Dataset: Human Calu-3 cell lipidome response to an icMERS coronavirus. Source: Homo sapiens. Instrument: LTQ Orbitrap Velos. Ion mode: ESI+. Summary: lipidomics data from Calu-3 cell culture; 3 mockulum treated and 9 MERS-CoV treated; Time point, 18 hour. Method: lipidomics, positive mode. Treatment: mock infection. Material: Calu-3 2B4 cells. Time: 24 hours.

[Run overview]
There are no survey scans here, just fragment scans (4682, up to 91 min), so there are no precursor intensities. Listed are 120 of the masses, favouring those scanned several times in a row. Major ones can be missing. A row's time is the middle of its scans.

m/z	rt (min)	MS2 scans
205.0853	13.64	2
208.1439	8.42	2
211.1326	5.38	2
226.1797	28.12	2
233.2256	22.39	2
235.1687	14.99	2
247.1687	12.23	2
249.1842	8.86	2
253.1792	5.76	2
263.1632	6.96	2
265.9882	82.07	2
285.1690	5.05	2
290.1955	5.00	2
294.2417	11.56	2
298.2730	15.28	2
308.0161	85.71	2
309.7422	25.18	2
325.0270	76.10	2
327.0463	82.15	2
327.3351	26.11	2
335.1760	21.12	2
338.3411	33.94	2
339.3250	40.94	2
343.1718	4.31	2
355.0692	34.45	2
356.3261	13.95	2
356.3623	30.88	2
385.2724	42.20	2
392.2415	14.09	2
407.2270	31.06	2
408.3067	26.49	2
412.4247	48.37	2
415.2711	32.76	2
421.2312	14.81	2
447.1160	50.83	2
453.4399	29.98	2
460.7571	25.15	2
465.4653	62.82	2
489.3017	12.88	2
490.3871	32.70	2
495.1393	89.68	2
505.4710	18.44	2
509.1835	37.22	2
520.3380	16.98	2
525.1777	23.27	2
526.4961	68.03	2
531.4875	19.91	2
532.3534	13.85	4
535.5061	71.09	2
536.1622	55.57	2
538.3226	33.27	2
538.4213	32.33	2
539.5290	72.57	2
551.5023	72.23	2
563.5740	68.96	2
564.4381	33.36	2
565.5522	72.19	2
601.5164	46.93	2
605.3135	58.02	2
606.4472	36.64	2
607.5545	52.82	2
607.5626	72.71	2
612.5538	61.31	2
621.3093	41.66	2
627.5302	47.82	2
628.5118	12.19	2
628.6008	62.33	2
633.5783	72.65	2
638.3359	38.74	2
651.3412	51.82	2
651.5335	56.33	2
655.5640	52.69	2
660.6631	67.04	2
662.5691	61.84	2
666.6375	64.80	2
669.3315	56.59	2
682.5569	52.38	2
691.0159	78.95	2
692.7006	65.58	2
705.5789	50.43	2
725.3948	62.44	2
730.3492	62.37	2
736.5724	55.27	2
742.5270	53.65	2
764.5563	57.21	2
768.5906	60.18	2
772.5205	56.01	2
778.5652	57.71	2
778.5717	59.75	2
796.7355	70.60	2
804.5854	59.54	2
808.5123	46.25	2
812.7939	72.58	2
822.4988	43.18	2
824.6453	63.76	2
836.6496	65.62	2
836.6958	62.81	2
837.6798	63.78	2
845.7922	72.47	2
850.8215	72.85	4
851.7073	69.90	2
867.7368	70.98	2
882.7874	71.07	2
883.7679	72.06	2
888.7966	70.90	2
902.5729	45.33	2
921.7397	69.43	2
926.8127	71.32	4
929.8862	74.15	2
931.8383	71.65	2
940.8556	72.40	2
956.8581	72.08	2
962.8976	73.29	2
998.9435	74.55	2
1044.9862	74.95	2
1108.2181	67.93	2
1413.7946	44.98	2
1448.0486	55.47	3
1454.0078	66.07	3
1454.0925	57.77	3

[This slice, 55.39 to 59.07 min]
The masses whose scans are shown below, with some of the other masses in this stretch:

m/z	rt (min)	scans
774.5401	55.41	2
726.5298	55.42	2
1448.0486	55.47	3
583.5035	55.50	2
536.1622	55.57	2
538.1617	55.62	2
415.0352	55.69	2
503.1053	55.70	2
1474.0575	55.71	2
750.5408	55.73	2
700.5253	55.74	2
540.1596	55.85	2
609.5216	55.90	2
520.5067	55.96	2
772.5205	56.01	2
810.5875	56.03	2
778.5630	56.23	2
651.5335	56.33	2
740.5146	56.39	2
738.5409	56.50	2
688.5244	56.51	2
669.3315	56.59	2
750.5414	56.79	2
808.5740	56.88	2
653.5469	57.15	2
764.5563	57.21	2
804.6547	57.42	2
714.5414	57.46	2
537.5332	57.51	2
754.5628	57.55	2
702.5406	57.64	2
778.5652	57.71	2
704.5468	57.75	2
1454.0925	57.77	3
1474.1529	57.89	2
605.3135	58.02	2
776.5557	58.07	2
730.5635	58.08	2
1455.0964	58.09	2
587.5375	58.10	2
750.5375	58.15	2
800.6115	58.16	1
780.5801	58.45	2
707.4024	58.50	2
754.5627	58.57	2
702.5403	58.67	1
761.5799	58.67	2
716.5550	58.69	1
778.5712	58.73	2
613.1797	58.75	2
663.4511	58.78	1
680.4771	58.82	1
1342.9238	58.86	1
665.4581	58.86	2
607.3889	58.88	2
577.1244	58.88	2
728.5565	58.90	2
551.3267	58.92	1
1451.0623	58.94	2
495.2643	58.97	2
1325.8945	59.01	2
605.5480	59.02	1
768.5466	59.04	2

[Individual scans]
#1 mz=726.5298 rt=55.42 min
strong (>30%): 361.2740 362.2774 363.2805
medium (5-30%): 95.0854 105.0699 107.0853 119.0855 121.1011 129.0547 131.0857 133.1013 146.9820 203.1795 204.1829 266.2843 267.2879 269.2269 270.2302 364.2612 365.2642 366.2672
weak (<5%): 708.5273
By mass alone: 133.1013 C10H13+, 131.0857 C10H11+, 129.0547 C6H9O3+, 121.1011 C9H13+, 119.0855 C9H11+, 107.0853 C8H11+, 105.0699 C8H9+, 95.0854 C7H11+.

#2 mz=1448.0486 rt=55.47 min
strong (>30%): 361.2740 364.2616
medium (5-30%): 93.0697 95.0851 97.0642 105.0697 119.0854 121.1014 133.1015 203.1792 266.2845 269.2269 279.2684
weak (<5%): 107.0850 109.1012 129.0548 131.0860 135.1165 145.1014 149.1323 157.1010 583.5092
Probably PE O-36:5, C41H74NO7P, as [2M+H]+. Another ion of the same compound would help confirm this.
Peaks:
m/z 364.2616 C18H39NO4P+
m/z 361.2740 C23H37O3+
m/z 279.2684 C19H35O+
m/z 266.2845 C18H36N+
m/z 203.1792 C15H23+
m/z 145.1014 C11H13+
m/z 135.1165 C10H15+
m/z 133.1015 C10H13+
m/z 131.0860 C10H11+
m/z 129.0548 C6H9O3+
m/z 121.1014 C9H13+
m/z 119.0854 C9H11+
m/z 109.1012 C8H13+
m/z 107.0850 C8H11+
m/z 105.0697 C8H9+
m/z 97.0642 C6H9O+
m/z 95.0851 C7H11+
m/z 93.0697 C7H9+

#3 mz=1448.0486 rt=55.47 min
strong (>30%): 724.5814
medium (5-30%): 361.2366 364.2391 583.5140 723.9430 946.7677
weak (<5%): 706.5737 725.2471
Tentative composition C82H149N2O14P2+. Another ion of the same compound would help confirm this. Much of the strong signal is not assigned to this ion.

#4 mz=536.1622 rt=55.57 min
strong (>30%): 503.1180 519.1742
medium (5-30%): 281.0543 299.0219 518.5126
Likely siloxane background ion. This scan alone may not settle the call.

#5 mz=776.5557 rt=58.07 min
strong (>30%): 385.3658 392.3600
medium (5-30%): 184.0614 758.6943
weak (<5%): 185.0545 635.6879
Ion formula C45H79NO7P+; adduct and structure open. This scan alone may not settle the call.

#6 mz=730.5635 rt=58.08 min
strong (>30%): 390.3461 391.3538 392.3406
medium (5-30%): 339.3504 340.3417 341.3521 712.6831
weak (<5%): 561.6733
Tentative composition C41H79NO7P+. The selected precursor is its M+2 isotope peak.

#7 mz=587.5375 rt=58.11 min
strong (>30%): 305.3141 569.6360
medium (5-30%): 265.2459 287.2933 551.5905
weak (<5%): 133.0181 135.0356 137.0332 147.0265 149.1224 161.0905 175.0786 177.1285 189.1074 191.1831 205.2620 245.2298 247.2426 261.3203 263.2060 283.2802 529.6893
Tentative composition C39H71O3+. This scan alone may not settle the call. Much of the strong signal is not assigned to this ion.

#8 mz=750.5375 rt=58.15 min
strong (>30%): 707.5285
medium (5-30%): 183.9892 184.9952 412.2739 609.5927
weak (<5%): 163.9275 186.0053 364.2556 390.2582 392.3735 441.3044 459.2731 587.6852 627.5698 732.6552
Ion formula C41H78NNaO7P+; adduct and structure open. This scan alone may not settle the call.

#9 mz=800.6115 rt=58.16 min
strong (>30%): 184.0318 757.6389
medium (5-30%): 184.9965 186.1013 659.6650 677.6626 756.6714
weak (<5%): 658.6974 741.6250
A weak lead: PE 40:2, C45H86NO8P, [M+H]+. This scan alone may not settle the call.

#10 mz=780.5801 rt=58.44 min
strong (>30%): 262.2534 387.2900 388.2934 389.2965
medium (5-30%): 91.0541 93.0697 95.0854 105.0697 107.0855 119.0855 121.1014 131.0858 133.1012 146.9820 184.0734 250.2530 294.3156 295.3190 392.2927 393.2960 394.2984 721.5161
Tentative composition C45H81NO7P+. The selected precursor is its M+2 isotope peak.

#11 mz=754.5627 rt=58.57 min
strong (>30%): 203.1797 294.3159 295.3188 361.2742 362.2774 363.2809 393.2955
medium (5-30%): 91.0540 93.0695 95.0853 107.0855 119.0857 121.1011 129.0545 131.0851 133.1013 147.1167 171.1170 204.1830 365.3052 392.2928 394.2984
By mass alone: 171.1170 C13H15+, 147.1167 C11H15+, 133.1013 C10H13+, 131.0851 C10H11+, 129.0545 C6H9O3+, 121.1011 C9H13+, 119.0857 C9H11+, 107.0855 C8H11+, 95.0853 C7H11+, 93.0695 C7H9+, 91.0540 C7H7+. Possible markers: 91.0540 (benzyl or tropylium).

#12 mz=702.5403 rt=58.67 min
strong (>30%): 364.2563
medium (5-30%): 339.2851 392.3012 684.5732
Ion formula C39H77NO7P+; adduct and structure open. Much of the strong signal is not assigned to this ion.

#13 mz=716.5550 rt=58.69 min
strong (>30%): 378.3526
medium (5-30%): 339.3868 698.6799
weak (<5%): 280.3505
Ion formula C40H79NO7P+; adduct and structure open. This scan alone may not settle the call.

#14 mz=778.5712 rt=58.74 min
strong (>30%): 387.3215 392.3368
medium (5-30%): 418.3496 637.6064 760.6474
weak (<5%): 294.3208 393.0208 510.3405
Ion formula C45H81NO7P+; adduct and structure open. This scan alone may not settle the call.

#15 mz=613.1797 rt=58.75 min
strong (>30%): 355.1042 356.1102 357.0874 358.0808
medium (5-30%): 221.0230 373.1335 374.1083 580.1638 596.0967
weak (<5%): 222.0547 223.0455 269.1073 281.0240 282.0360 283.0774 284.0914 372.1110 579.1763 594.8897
Candidate ion formulas, none certain: C33H29N2O10+, score 0.20.

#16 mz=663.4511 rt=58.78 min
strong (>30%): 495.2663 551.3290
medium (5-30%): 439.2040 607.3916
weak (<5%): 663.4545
Likely Tris(2,4-di-tert-butylphenyl)phosphate, CC(C)(C)c1ccc(OP(=O)(Oc2ccc(C(C)(C)C)cc2C(C)(C)C)Oc2ccc(C(C)(C)C)cc2C(C)(C)C)c(C(C)(C)C)c1 or a close isomer (C42H63O4P, [M+H]+). Class: Organic phosphoric acids and derivatives.
Peaks:
m/z 663.4545 precursor
m/z 607.3916 C38H56O4P+
m/z 551.3290 C34H48O4P+
m/z 495.2663 C30H40O4P+
m/z 439.2040 C26H32O4P+
Chance of each structure for C42H63O4P [M+H]+:
0.40 Tris(2,4-di-tert-butylphenyl)phosphate, CC(C)(C)c1ccc(OP(=O)(Oc2ccc(C(C)(C)C)cc2C(C)(C)C)Oc2ccc(C(C)(C)C)cc2C(C)(C)C)c(C(C)(C)C)c1
0.04 tris(3,5-ditert-butylphenyl) phosphate, CC(C)(C)c1cc(OP(=O)(Oc2cc(C(C)(C)C)cc(C(C)(C)C)c2)Oc2cc(C(C)(C)C)cc(C(C)(C)C)c2)cc(C(C)(C)C)c1
0.56 none of these

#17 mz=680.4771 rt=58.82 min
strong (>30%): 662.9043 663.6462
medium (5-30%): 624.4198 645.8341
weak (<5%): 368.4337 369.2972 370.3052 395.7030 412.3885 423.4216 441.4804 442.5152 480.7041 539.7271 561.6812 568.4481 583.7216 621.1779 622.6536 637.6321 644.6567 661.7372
Tentative composition C42H67NO4P+. Another ion of the same compound would help confirm this. Much of the strong signal is not assigned to this ion.

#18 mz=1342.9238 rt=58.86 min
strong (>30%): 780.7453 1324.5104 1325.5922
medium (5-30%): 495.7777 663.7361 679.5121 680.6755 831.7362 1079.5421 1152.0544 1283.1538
Tentative composition C84H130NO8P2+. Another ion of the same compound would help confirm this. Much of the strong signal is not assigned to this ion.

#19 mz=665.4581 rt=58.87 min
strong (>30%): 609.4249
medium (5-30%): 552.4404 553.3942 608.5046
Tentative composition C42H64O4P+. The selected precursor is its M+2 isotope peak.

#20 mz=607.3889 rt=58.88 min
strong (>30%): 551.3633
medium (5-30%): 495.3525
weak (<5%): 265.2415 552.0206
Likely formula C38H55O4P ([M+H]+, ion C38H56O4P+). This scan alone may not settle the call.
Peaks:
m/z 551.3633 C35H52O3P+
Chance of each structure for C38H55O4P [M+H]+:
0.13 CC(C)(C)c1ccc(OP(=O)(Oc2ccc(C(C)(C)C)cc2C(C)(C)C)Oc2ccc(C(C)(C)C)cc2C(C)(C)C)cc1 (in silico)
0.03 (2-tert-butylphenyl) bis(2,4-ditert-butylphenyl) phosphate, CC(C)(C)c1ccc(OP(=O)(Oc2ccccc2C(C)(C)C)Oc2ccc(C(C)(C)C)cc2C(C)(C)C)c(C(C)(C)C)c1
0.84 none of these

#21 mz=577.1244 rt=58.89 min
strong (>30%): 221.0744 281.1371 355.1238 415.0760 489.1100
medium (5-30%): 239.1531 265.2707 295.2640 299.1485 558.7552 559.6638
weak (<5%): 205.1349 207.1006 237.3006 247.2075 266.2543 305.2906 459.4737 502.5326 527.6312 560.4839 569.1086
Likely siloxane background ion. This scan alone may not settle the call.

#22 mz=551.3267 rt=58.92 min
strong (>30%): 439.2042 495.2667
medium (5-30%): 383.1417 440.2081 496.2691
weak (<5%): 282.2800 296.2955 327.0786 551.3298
[M+H]+ of C34H47O4P; best candidate, uncertain: bis(2,4-ditert-butylphenyl) phenyl phosphate, CC(C)(C)c1ccc(OP(=O)(Oc2ccccc2)Oc2ccc(C(C)(C)C)cc2C(C)(C)C)c(C(C)(C)C)c1. Class: Organic phosphoric acids and derivatives.
Peaks:
m/z 551.3298 precursor
m/z 495.2667 C30H40O4P+
m/z 439.2042 C26H32O4P+
m/z 383.1417 C22H24O4P+
m/z 327.0786 C18H16O4P+
Chance of each structure for C34H47O4P [M+H]+:
0.55 bis(2,4-ditert-butylphenyl) phenyl phosphate, CC(C)(C)c1ccc(OP(=O)(Oc2ccccc2)Oc2ccc(C(C)(C)C)cc2C(C)(C)C)c(C(C)(C)C)c1
0.45 none of these

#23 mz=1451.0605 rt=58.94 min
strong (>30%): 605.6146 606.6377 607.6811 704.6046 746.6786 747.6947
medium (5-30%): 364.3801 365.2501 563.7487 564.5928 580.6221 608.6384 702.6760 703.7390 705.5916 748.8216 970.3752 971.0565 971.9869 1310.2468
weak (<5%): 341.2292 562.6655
Tentative composition C79H154NO17P2+. This scan alone may not settle the call. Much of the strong signal is not assigned to this ion.

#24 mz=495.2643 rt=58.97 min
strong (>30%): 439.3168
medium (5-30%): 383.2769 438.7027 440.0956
Ion formula C30H40O4P+; adduct and structure open. This scan alone may not settle the call. Much of the strong signal is not assigned to this ion.

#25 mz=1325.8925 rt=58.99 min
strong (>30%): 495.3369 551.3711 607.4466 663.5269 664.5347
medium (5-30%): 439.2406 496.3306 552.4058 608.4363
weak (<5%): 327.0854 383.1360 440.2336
Tentative composition C84H127O8P2+. Another ion of the same compound would help confirm this. Much of the strong signal is not assigned to this ion.

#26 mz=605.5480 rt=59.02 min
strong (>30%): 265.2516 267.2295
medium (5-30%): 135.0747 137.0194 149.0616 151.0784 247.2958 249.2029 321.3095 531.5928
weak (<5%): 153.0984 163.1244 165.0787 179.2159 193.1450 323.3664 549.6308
Tentative composition C39H73O4+.

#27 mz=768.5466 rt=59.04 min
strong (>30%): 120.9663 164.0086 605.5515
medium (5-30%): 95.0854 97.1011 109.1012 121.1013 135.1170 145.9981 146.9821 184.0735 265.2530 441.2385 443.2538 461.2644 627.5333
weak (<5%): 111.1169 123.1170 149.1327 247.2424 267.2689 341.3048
Ion formula C41H80NNaO8P+; adduct and structure open.
Peaks:
m/z 627.5333 C39H72NaO4+
m/z 605.5515 C39H73O4+
m/z 461.2644 C21H43NaO7P+
m/z 443.2538 C21H41NaO6P+
m/z 441.2385 C21H39NaO6P+
m/z 267.2689 C18H35O+
m/z 265.2530 C18H33O+
m/z 164.0086 C2H8NNaO4P+
m/z 146.9821 C2H5NaO4P+
m/z 145.9981 C2H6NNaO3P+
m/z 135.1170 C10H15+
m/z 123.1170 C9H15+
m/z 121.1013 C9H13+
m/z 111.1169 C8H15+
m/z 109.1012 C8H13+
m/z 97.1011 C7H13+
m/z 95.0854 C7H11+

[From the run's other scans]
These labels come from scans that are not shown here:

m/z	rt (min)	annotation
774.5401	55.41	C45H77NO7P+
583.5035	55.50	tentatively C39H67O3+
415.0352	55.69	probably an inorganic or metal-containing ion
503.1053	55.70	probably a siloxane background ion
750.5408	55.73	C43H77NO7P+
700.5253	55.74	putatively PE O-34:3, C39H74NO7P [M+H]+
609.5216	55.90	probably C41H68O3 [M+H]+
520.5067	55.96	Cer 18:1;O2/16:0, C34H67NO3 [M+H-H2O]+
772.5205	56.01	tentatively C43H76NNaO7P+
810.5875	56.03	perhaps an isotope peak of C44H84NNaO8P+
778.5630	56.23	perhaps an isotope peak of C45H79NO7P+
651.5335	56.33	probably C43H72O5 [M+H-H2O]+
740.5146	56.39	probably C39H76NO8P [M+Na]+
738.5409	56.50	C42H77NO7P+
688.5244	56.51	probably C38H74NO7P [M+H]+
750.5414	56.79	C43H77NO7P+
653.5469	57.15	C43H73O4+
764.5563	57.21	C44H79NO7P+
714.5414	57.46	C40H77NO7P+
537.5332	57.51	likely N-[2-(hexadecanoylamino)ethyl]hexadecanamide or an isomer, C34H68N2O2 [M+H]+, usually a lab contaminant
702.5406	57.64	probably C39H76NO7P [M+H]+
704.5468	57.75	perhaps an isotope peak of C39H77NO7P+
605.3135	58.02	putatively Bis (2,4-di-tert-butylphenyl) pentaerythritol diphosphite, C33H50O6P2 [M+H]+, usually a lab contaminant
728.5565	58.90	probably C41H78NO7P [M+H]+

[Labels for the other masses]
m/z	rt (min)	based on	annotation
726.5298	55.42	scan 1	unassigned
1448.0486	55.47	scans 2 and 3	likely PE O-36:5, C41H74NO7P [2M+H]+
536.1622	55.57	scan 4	probably a siloxane background ion
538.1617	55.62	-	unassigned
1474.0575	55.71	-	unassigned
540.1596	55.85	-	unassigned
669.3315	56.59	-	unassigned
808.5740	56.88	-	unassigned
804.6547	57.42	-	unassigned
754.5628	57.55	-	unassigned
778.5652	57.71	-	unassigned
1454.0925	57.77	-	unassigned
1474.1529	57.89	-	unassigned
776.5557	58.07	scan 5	probably C45H79NO7P+
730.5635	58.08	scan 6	perhaps an isotope peak of C41H79NO7P+
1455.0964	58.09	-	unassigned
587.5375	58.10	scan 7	tentatively C39H71O3+ (the spectrum may be mixed)
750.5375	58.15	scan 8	probably C41H78NNaO7P+
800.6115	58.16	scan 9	tentatively PE 40:2, C45H86NO8P [M+H]+
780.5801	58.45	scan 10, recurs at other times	perhaps an isotope peak of C45H81NO7P+ (perhaps background, or a peak's tail)
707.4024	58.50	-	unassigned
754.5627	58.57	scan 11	unassigned
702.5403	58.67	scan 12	probably C39H77NO7P+ (the spectrum may be mixed)
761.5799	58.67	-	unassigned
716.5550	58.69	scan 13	probably C40H79NO7P+
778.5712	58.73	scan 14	probably C45H81NO7P+
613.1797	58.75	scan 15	unassigned
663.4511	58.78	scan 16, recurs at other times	likely Tris(2,4-di-tert-butylphenyl)phosphate or an isomer, C42H63O4P [M+H]+, usually a lab contaminant (perhaps background, or a peak's tail)
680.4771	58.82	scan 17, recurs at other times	tentatively C42H67NO4P+ (the spectrum may be mixed) (perhaps background, or a peak's tail)
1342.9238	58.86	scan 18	tentatively C84H130NO8P2+ (the spectrum may be mixed)
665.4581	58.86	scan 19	perhaps an isotope peak of C42H64O4P+
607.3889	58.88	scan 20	probably C38H55O4P [M+H]+
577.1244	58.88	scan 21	probably a siloxane background ion
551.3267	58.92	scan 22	tentatively bis(2,4-ditert-butylphenyl) phenyl phosphate, C34H47O4P [M+H]+, usually a lab contaminant
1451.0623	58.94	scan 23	tentatively C79H154NO17P2+ (the spectrum may be mixed)
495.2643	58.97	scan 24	probably C30H40O4P+ (the spectrum may be mixed)
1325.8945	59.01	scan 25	tentatively C84H127O8P2+ (the spectrum may be mixed)
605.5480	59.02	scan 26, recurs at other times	tentatively C39H73O4+ (perhaps background, or a peak's tail)
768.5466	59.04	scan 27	C41H80NNaO8P+